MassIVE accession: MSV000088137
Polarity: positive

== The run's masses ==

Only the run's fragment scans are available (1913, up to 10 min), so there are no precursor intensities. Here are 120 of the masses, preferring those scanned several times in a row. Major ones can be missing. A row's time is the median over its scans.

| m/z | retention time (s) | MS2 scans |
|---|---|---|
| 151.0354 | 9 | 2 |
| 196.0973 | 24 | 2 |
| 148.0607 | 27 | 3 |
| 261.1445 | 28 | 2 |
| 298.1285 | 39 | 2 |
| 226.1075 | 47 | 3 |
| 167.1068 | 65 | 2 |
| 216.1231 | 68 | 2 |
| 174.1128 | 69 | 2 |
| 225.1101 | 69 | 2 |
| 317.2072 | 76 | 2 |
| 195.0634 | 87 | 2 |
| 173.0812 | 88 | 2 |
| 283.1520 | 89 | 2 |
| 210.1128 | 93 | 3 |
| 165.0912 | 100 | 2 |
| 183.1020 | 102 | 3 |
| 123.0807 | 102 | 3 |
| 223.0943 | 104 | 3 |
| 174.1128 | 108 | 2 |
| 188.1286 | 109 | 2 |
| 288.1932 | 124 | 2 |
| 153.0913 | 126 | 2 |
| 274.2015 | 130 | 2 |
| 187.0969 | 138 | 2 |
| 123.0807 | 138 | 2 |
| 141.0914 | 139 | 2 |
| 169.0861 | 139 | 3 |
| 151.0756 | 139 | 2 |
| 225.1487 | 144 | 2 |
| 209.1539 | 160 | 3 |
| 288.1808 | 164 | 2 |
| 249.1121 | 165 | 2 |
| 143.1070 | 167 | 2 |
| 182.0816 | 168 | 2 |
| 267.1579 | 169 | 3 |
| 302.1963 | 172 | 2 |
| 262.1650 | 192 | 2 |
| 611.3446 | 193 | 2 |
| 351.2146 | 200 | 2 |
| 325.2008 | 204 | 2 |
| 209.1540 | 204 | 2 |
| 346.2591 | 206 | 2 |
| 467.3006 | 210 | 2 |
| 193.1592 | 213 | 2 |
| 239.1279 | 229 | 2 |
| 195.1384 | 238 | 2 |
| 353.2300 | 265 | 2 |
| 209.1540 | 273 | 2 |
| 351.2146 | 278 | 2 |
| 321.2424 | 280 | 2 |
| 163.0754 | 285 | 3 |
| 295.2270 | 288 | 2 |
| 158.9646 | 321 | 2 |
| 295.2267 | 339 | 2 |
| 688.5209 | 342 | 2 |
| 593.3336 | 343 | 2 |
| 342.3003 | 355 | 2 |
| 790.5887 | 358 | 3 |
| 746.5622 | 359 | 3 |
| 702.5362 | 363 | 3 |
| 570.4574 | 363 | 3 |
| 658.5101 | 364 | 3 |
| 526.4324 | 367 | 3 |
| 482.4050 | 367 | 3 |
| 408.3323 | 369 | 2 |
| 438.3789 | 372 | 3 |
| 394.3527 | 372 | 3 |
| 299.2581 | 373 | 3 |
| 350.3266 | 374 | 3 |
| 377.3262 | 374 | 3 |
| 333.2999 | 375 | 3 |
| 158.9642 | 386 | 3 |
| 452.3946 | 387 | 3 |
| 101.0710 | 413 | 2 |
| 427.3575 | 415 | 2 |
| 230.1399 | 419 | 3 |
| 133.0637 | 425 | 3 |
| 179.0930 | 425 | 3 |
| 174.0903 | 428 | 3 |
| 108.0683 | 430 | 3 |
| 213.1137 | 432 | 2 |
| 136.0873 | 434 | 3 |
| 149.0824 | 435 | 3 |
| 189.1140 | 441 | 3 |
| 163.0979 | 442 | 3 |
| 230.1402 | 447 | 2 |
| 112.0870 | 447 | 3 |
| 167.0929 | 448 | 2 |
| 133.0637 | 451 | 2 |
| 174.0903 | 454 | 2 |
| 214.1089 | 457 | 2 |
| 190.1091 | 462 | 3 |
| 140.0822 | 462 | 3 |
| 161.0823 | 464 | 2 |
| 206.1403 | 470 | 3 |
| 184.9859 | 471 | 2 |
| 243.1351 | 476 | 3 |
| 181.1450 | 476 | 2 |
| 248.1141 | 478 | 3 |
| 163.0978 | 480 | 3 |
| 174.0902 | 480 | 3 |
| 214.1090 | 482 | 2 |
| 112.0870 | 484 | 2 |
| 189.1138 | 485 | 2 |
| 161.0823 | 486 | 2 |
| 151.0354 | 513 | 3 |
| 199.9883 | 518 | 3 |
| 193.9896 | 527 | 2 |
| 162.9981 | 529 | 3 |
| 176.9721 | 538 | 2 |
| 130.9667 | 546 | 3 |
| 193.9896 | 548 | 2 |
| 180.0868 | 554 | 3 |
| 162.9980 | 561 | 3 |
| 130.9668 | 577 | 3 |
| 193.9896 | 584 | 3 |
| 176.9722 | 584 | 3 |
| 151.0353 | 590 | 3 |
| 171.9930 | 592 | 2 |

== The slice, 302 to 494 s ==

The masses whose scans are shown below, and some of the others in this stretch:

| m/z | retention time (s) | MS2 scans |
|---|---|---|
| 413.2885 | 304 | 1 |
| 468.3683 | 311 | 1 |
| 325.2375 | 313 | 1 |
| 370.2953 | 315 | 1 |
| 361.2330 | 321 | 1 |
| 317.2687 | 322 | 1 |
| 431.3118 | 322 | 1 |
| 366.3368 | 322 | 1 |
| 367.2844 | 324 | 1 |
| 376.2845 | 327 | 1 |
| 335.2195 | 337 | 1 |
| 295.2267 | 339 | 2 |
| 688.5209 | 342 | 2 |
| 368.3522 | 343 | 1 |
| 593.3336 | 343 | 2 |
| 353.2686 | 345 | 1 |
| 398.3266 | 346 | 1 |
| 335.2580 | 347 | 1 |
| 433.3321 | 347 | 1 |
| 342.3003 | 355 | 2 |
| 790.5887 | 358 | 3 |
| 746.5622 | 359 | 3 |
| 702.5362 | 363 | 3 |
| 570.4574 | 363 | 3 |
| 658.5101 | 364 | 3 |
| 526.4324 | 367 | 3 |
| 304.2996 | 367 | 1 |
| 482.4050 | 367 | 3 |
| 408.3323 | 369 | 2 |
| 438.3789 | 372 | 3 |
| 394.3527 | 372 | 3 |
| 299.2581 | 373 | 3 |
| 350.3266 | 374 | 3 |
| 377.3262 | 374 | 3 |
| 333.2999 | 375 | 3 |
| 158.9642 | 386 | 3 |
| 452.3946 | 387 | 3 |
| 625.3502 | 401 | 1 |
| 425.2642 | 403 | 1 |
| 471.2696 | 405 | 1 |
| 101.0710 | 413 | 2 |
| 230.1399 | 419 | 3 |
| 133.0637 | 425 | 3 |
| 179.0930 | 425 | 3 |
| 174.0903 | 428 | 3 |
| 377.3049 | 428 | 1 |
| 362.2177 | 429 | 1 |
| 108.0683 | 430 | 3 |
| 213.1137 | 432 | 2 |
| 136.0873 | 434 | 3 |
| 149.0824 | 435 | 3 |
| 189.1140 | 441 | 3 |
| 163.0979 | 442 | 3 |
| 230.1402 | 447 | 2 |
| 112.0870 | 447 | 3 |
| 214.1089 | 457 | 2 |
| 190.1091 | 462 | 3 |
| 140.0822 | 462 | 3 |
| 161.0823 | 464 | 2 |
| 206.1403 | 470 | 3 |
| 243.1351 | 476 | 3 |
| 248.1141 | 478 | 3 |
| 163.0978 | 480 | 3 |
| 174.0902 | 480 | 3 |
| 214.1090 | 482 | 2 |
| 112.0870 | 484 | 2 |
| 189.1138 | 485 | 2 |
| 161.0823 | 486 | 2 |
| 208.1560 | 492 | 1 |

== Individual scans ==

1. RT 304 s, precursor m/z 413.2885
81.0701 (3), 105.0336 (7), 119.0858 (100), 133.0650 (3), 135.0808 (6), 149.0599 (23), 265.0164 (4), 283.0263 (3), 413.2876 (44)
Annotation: Fragments with one fitting formula: 135.0808 C9H11O+, 119.0858 C9H11+. Formula candidates: C23H41O6+, score 0.18. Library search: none.

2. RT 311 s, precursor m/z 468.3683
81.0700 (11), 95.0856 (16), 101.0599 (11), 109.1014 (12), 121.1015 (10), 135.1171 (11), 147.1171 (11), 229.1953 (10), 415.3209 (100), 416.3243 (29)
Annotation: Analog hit: ChenoDeoxyCholic acid | CC(CCC(=O)O)C1CCC2C3C(O)CC4CC(O)CCC4(C)C3CCC12C | [M+NH4]+ | delta +58.0419 | +C3H6O. So [M+NH4]+ of C27H46O5. Treat the relationship as a lead only.
Peak formulas, by exact mass: 81.0700 C6H9+; 95.0856 C7H11+; 101.0599 C5H9O2+; 109.1014 C8H13+; 121.1015 C9H13+; 135.1171 C10H15+; 147.1171 C11H15+; 229.1953 C17H25+; 415.3209 C27H43O3+ loss of 2 H2O + NH3

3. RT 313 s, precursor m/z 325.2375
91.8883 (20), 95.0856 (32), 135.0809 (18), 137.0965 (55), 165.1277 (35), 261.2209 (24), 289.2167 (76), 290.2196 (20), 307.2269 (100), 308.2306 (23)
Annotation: Likely formula C19H32O4 ([M+H]+, ion C19H33O4+). Confidence 0.81.
Peak formulas, by exact mass: 95.0856 C7H11+; 135.0809 C9H11O+; 137.0965 C9H13O+; 165.1277 C11H17O+; 261.2209 C18H29O+ loss of CH2O2 + H2O; 289.2167 C19H29O2+ loss of 2 H2O; 307.2269 C19H31O3+ loss of H2O

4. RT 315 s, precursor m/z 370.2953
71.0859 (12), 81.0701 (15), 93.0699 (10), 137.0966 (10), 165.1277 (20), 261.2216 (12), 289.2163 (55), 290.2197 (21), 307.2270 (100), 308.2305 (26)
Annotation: Likely formula C21H36O4 ([M+NH4]+, ion C21H40NO4+). Confidence 0.91.
Peak formulas, by exact mass: 71.0859 C5H11+; 81.0701 C6H9+; 93.0699 C7H9+; 137.0966 C9H13O+; 165.1277 C11H17O+; 261.2216 C18H29O+; 289.2163 C19H29O2+; 307.2270 C19H31O3+

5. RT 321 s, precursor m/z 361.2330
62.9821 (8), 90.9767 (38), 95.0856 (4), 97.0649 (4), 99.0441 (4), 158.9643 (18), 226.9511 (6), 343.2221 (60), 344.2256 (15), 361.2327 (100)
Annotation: Losses from the precursor: H2O to 343.2221. Fragments with one fitting formula: 99.0441 C5H7O2+, 97.0649 C6H9O+, 95.0856 C7H11+. Formula: undetermined. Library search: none.

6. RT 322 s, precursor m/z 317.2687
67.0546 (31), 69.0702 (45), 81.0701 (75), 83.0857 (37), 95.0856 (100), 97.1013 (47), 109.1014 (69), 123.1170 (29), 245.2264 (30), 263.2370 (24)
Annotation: Composition C18H37O4+; not identified further. This ion alone may not settle the call. Confidence 0.94.
Peak formulas, by exact mass: 67.0546 C5H7+; 69.0702 C5H9+; 81.0701 C6H9+; 83.0857 C6H11+; 95.0856 C7H11+; 97.1013 C7H13+; 109.1014 C8H13+; 123.1170 C9H15+; 245.2264 C18H29+; 263.2370 C18H31O+ loss of 3 H2O

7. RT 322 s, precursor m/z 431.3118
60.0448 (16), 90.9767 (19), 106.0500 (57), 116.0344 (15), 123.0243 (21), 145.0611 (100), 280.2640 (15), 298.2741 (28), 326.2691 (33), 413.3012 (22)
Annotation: Likely formula C22H42N2O6 ([M+H]+, ion C22H43N2O6+). Confidence 0.97. Likely class: Carboxylic acids and derivatives.
Peak formulas, by exact mass: 60.0448 C2H6NO+; 106.0500 C3H8NO3+; 116.0344 C4H6NO3+; 145.0611 C5H9N2O3+; 280.2640 C18H34NO+; 298.2741 C18H36NO2+; 326.2691 C19H36NO3+; 413.3012 C22H41N2O5+ loss of H2O

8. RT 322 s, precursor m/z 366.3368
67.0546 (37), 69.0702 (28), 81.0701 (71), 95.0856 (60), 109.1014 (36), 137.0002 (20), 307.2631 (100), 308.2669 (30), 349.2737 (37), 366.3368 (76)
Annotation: A weak lead: FA 18:2 ester of choline, C23H44NO2, [M]+. Confidence 0.62.
Peak formulas, by exact mass: 67.0546 C5H7+; 69.0702 C5H9+; 81.0701 C6H9+; 95.0856 C7H11+; 109.1014 C8H13+; 307.2631 C20H35O2+ loss of C3H9N; 366.3368 precursor

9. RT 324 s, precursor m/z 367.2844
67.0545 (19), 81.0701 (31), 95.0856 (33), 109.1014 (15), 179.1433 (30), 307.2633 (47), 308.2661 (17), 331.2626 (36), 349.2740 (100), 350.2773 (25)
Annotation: Composition C22H39O4+; not identified further. Confidence 1.00.
Peak formulas, by exact mass: 67.0545 C5H7+; 81.0701 C6H9+; 95.0856 C7H11+; 109.1014 C8H13+; 179.1433 C12H19O+; 307.2633 C20H35O2+ loss of C2H4O2; 331.2626 C22H35O2+ loss of 2 H2O; 349.2740 C22H37O3+ loss of H2O

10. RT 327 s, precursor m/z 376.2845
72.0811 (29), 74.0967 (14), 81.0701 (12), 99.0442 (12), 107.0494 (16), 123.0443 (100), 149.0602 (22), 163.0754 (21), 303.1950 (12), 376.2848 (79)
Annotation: Likely formula C23H37NO3 ([M+H]+, ion C23H38NO3+). Confidence 0.85. Likely class: Phenols.
Candidates for C23H37NO3 [M+H]+, with the chance of each: CC(C)CNC(=O)C=CCCCCCCCCCCc1ccc(O)c(O)c1 (in silico), p=14%; none of these, p=86%
Peak formulas, by exact mass: 72.0811 C4H10N+; 74.0967 C4H12N+; 81.0701 C6H9+; 99.0442 C5H7O2+; 107.0494 C7H7O+; 123.0443 C7H7O2+; 149.0602 C9H9O2+; 163.0754 C10H11O2+; 303.1950 C19H27O3+ loss of C4H11N; 376.2848 precursor

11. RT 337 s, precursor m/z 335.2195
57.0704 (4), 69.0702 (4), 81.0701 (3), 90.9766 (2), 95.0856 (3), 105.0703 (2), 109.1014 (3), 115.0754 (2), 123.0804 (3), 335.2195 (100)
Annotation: Composition C18H32NaO4+; not identified further. This ion alone may not settle the call. Confidence 0.91.
Peak formulas, by exact mass: 57.0704 C4H9+; 69.0702 C5H9+; 81.0701 C6H9+; 95.0856 C7H11+; 105.0703 C8H9+; 109.1014 C8H13+; 115.0754 C6H11O2+; 123.0804 C8H11O+; 335.2195 precursor

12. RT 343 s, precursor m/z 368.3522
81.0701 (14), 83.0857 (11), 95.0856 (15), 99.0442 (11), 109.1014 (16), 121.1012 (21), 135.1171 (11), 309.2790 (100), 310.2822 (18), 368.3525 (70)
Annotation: Best ion formula, uncertain: C23H46NO2+. Confidence 0.83.
Peak formulas, by exact mass: 81.0701 C6H9+; 83.0857 C6H11+; 95.0856 C7H11+; 99.0442 C5H7O2+; 109.1014 C8H13+; 121.1012 C9H13+; 135.1171 C10H15+; 309.2790 C20H37O2+ loss of C3H9N; 368.3525 precursor

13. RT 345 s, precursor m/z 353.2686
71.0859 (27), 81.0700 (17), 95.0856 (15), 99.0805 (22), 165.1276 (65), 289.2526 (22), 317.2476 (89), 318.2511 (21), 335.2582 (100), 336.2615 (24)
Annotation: Likely formula C21H36O4 ([M+H]+, ion C21H37O4+). Confidence 0.92.
Peak formulas, by exact mass: 71.0859 C5H11+; 81.0700 C6H9+; 95.0856 C7H11+; 99.0805 C6H11O+; 165.1276 C11H17O+; 289.2526 C20H33O+ loss of CH2O2 + H2O; 317.2476 C21H33O2+ loss of 2 H2O; 335.2582 C21H35O3+ loss of H2O

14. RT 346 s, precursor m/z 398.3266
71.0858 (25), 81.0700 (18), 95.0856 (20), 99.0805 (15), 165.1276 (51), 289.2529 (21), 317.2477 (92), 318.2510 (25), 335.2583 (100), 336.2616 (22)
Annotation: Likely formula C23H40O4 ([M+NH4]+, ion C23H44NO4+). Confidence 0.98.
Peak formulas, by exact mass: 71.0858 C5H11+; 81.0700 C6H9+; 95.0856 C7H11+; 99.0805 C6H11O+; 165.1276 C11H17O+; 289.2529 C20H33O+; 317.2477 C21H33O2+; 335.2583 C21H35O3+

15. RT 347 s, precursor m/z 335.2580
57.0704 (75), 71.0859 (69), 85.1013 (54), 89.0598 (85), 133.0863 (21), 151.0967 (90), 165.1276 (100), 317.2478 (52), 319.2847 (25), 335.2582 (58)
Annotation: Appears at about the same time as scan 13, and together they fit one molecule, C21H36O4, as [M+H]+ there and [M+H-H2O]+ here. So this ion is probably C21H35O3+.
Peak formulas, by exact mass: 57.0704 C4H9+; 71.0859 C5H11+; 85.1013 C6H13+; 165.1276 C11H17O+; 317.2478 C21H33O2+ loss of H2O; 335.2582 precursor

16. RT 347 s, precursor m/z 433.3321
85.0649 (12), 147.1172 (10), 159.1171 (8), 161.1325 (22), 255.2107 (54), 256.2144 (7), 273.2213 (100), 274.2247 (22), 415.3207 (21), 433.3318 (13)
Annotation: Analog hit: Tigogenin | CC1CCC2(OC1)OC1CC3C4CCC5CC(O)CCC5(C)C4CCC3(C)C1C2C | [M+H]+ | delta +15.9949 | +O. So [M+H]+ of C27H44O4. The link is tentative.
Peak formulas, by exact mass: 85.0649 C5H9O+; 147.1172 C11H15+; 159.1171 C12H15+; 161.1325 C12H17+; 255.2107 C19H27+; 273.2213 C19H29O+; 433.3318 precursor

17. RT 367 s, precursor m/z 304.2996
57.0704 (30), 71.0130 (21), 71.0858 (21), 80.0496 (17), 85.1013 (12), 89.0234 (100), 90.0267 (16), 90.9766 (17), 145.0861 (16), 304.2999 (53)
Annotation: Likely Cetylpyridinium, CCCCCCCCCCCCCCCC[n+]1ccccc1 or a close isomer (C21H38N, [M]+). Much of the strong signal is not assigned to this ion.

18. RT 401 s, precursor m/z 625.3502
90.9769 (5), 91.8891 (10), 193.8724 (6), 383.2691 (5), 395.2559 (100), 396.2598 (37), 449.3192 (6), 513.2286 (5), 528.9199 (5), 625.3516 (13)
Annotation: Likely formula C38H50O6 ([M+Na]+, ion C38H50NaO6+). Confidence 0.87. Likely class: Steroids and steroid derivatives. This ion alone may not settle the call.
Peak formulas, by exact mass: 395.2559 C24H36NaO3+; 625.3516 precursor

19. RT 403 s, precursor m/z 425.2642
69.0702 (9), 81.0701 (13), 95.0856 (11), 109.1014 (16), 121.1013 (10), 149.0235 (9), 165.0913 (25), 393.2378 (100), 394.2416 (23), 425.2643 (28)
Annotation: Losses from the precursor: CH4O to 393.2378. Fragments with one fitting formula: 121.1013 C9H13+, 109.1014 C8H13+, 95.0856 C7H11+, 81.0701 C6H9+, 69.0702 C5H9+. Formula candidates: C22H37N2O6+, score 0.25. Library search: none.

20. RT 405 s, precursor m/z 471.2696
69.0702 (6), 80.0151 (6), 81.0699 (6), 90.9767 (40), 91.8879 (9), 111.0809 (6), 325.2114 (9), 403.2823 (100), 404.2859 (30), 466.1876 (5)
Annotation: Fragments with one fitting formula: 111.0809 C7H11O+, 81.0699 C6H9+, 69.0702 C5H9+. Formula: undetermined. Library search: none.

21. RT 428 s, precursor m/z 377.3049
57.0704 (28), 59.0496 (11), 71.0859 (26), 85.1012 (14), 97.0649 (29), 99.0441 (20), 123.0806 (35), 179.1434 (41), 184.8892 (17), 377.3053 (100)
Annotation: Best ion formula, uncertain: C24H41O3+. Confidence 0.55.
Candidates for C24H40O3 [M+H]+, with the chance of each: CCCCCc1oc(C=CCCCCCCCCCCC(=O)O)c(C)c1C (in silico), p=12%; none of these, p=88%
Peak formulas, by exact mass: 57.0704 C4H9+; 59.0496 C3H7O+; 71.0859 C5H11+; 85.1012 C6H13+; 97.0649 C6H9O+; 99.0441 C5H7O2+; 123.0806 C8H11O+; 179.1434 C12H19O+; 377.3053 precursor

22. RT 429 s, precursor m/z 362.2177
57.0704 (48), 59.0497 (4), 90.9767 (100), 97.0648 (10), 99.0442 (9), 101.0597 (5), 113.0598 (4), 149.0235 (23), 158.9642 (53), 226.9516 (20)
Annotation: Best ion formula, uncertain: C17H32NO7+. This spectrum alone may not be enough to confirm it. Much of the strong signal is not assigned to this ion.

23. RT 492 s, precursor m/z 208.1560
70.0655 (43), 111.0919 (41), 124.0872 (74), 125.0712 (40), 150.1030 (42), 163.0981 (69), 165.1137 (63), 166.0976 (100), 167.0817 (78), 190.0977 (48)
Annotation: Best ion formula, uncertain: C10H18N5+. Confidence 0.77.
Peak formulas, by exact mass: 70.0655 C4H8N+; 111.0919 C6H11N2+ loss of C4H7N3; 124.0872 C6H10N3+ loss of C4H8N2; 150.1030 C8H12N3+ loss of C2H6N2; 163.0981 C8H11N4+ loss of C2H7N; 165.1137 C8H13N4+ loss of C2H5N

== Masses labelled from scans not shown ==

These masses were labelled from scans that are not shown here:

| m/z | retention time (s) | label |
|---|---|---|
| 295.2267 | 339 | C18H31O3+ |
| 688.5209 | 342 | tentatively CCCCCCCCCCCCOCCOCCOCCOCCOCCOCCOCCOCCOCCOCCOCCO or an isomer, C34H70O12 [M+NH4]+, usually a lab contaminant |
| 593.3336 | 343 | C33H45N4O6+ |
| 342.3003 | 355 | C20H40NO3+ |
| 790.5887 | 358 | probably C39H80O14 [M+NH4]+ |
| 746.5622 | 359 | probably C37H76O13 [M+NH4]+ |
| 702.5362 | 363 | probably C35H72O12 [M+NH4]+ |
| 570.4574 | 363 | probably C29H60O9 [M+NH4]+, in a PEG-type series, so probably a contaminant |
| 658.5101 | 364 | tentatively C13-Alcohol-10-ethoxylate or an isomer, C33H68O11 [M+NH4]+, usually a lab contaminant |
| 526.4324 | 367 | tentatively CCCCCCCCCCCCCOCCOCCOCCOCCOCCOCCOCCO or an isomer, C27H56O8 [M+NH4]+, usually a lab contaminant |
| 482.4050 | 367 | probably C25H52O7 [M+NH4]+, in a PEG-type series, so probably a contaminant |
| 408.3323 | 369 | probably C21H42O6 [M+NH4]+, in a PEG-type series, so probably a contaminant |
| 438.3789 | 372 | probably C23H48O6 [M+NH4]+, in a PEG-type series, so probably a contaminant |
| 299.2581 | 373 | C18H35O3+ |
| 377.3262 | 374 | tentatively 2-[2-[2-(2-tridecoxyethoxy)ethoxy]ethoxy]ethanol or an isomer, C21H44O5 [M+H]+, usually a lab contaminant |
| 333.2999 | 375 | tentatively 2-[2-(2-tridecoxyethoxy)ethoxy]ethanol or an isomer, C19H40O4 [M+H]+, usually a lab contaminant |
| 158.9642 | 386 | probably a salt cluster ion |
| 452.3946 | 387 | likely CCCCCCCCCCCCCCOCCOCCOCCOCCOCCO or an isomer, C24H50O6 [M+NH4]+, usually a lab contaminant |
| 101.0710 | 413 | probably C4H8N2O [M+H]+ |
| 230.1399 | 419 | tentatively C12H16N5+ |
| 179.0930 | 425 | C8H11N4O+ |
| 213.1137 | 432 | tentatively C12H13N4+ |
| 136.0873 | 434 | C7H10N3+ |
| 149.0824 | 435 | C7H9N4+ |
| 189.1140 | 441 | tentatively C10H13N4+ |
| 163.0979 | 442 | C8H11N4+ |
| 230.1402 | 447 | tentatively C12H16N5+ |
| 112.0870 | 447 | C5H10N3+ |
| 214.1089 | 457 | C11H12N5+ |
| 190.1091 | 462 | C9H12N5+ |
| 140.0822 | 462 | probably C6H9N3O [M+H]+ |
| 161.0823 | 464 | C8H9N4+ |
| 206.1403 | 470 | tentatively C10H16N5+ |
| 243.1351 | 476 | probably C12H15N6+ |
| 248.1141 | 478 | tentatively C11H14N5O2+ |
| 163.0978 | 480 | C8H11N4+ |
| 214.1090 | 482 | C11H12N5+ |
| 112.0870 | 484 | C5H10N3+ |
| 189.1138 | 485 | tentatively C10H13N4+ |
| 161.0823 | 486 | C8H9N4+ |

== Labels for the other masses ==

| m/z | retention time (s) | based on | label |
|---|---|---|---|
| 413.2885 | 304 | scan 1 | unknown |
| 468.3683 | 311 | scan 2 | probably C27H46O5 [M+NH4]+ |
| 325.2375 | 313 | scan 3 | probably C19H32O4 [M+H]+ |
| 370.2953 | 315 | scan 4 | probably C21H36O4 [M+NH4]+ |
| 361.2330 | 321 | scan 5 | unknown |
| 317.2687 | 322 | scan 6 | probably C18H37O4+ |
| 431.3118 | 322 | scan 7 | probably C22H42N2O6 [M+H]+ |
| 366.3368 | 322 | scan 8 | tentatively FA 18:2 ester of choline, C23H44NO2 [M]+ |
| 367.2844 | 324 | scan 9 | C22H39O4+ |
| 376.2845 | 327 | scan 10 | probably C23H37NO3 [M+H]+ |
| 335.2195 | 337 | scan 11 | probably C18H32NaO4+ |
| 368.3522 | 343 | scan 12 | tentatively C23H46NO2+ |
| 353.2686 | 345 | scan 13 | probably C21H36O4 [M+H]+ |
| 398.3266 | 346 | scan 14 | probably C23H40O4 [M+NH4]+ |
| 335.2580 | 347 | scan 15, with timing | probably [M+H-H2O]+ of the molecule that gives 353.2686 (C21H36O4) |
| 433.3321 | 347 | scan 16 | probably C27H44O4 [M+H]+ |
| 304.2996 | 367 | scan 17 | likely Cetylpyridinium or an isomer, C21H38N [M]+ (the spectrum may be mixed), usually a lab contaminant |
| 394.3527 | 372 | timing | probably [M+NH4]+ of the molecule that gives 377.3262 (C21H44O5), usually a lab contaminant |
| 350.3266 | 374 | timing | probably [M+NH4]+ of the molecule that gives 333.2999 (tentatively 2-[2-(2-tridecoxyethoxy)ethoxy]ethanol or an isomer), usually a lab contaminant |
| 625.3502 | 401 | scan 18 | probably C38H50O6 [M+Na]+ |
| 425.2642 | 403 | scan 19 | unknown |
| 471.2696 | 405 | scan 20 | unknown |
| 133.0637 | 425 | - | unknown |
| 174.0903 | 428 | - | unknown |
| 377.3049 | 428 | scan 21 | tentatively C24H41O3+ |
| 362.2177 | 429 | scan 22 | tentatively C17H32NO7+ (the spectrum may be mixed) |
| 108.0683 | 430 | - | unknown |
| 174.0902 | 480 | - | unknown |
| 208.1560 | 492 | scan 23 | tentatively C10H18N5+ |

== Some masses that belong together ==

- At 345 s, 2 masses probably come from one molecule, C21H36O4: 353.2686 [M+H]+ and 335.2580 [M+H-H2O]+.
- At 374 s, 2 masses probably come from one molecule, tentatively 2-[2-[2-(2-tridecoxyethoxy)ethoxy]ethoxy]ethanol or an isomer (C21H44O5), usually a lab contaminant: 377.3262 [M+H]+ and 394.3527 [M+NH4]+.
- At 375 s, 2 masses probably come from one molecule, tentatively 2-[2-(2-tridecoxyethoxy)ethoxy]ethanol or an isomer (C19H40O4), usually a lab contaminant: 333.2999 [M+H]+ and 350.3266 [M+NH4]+.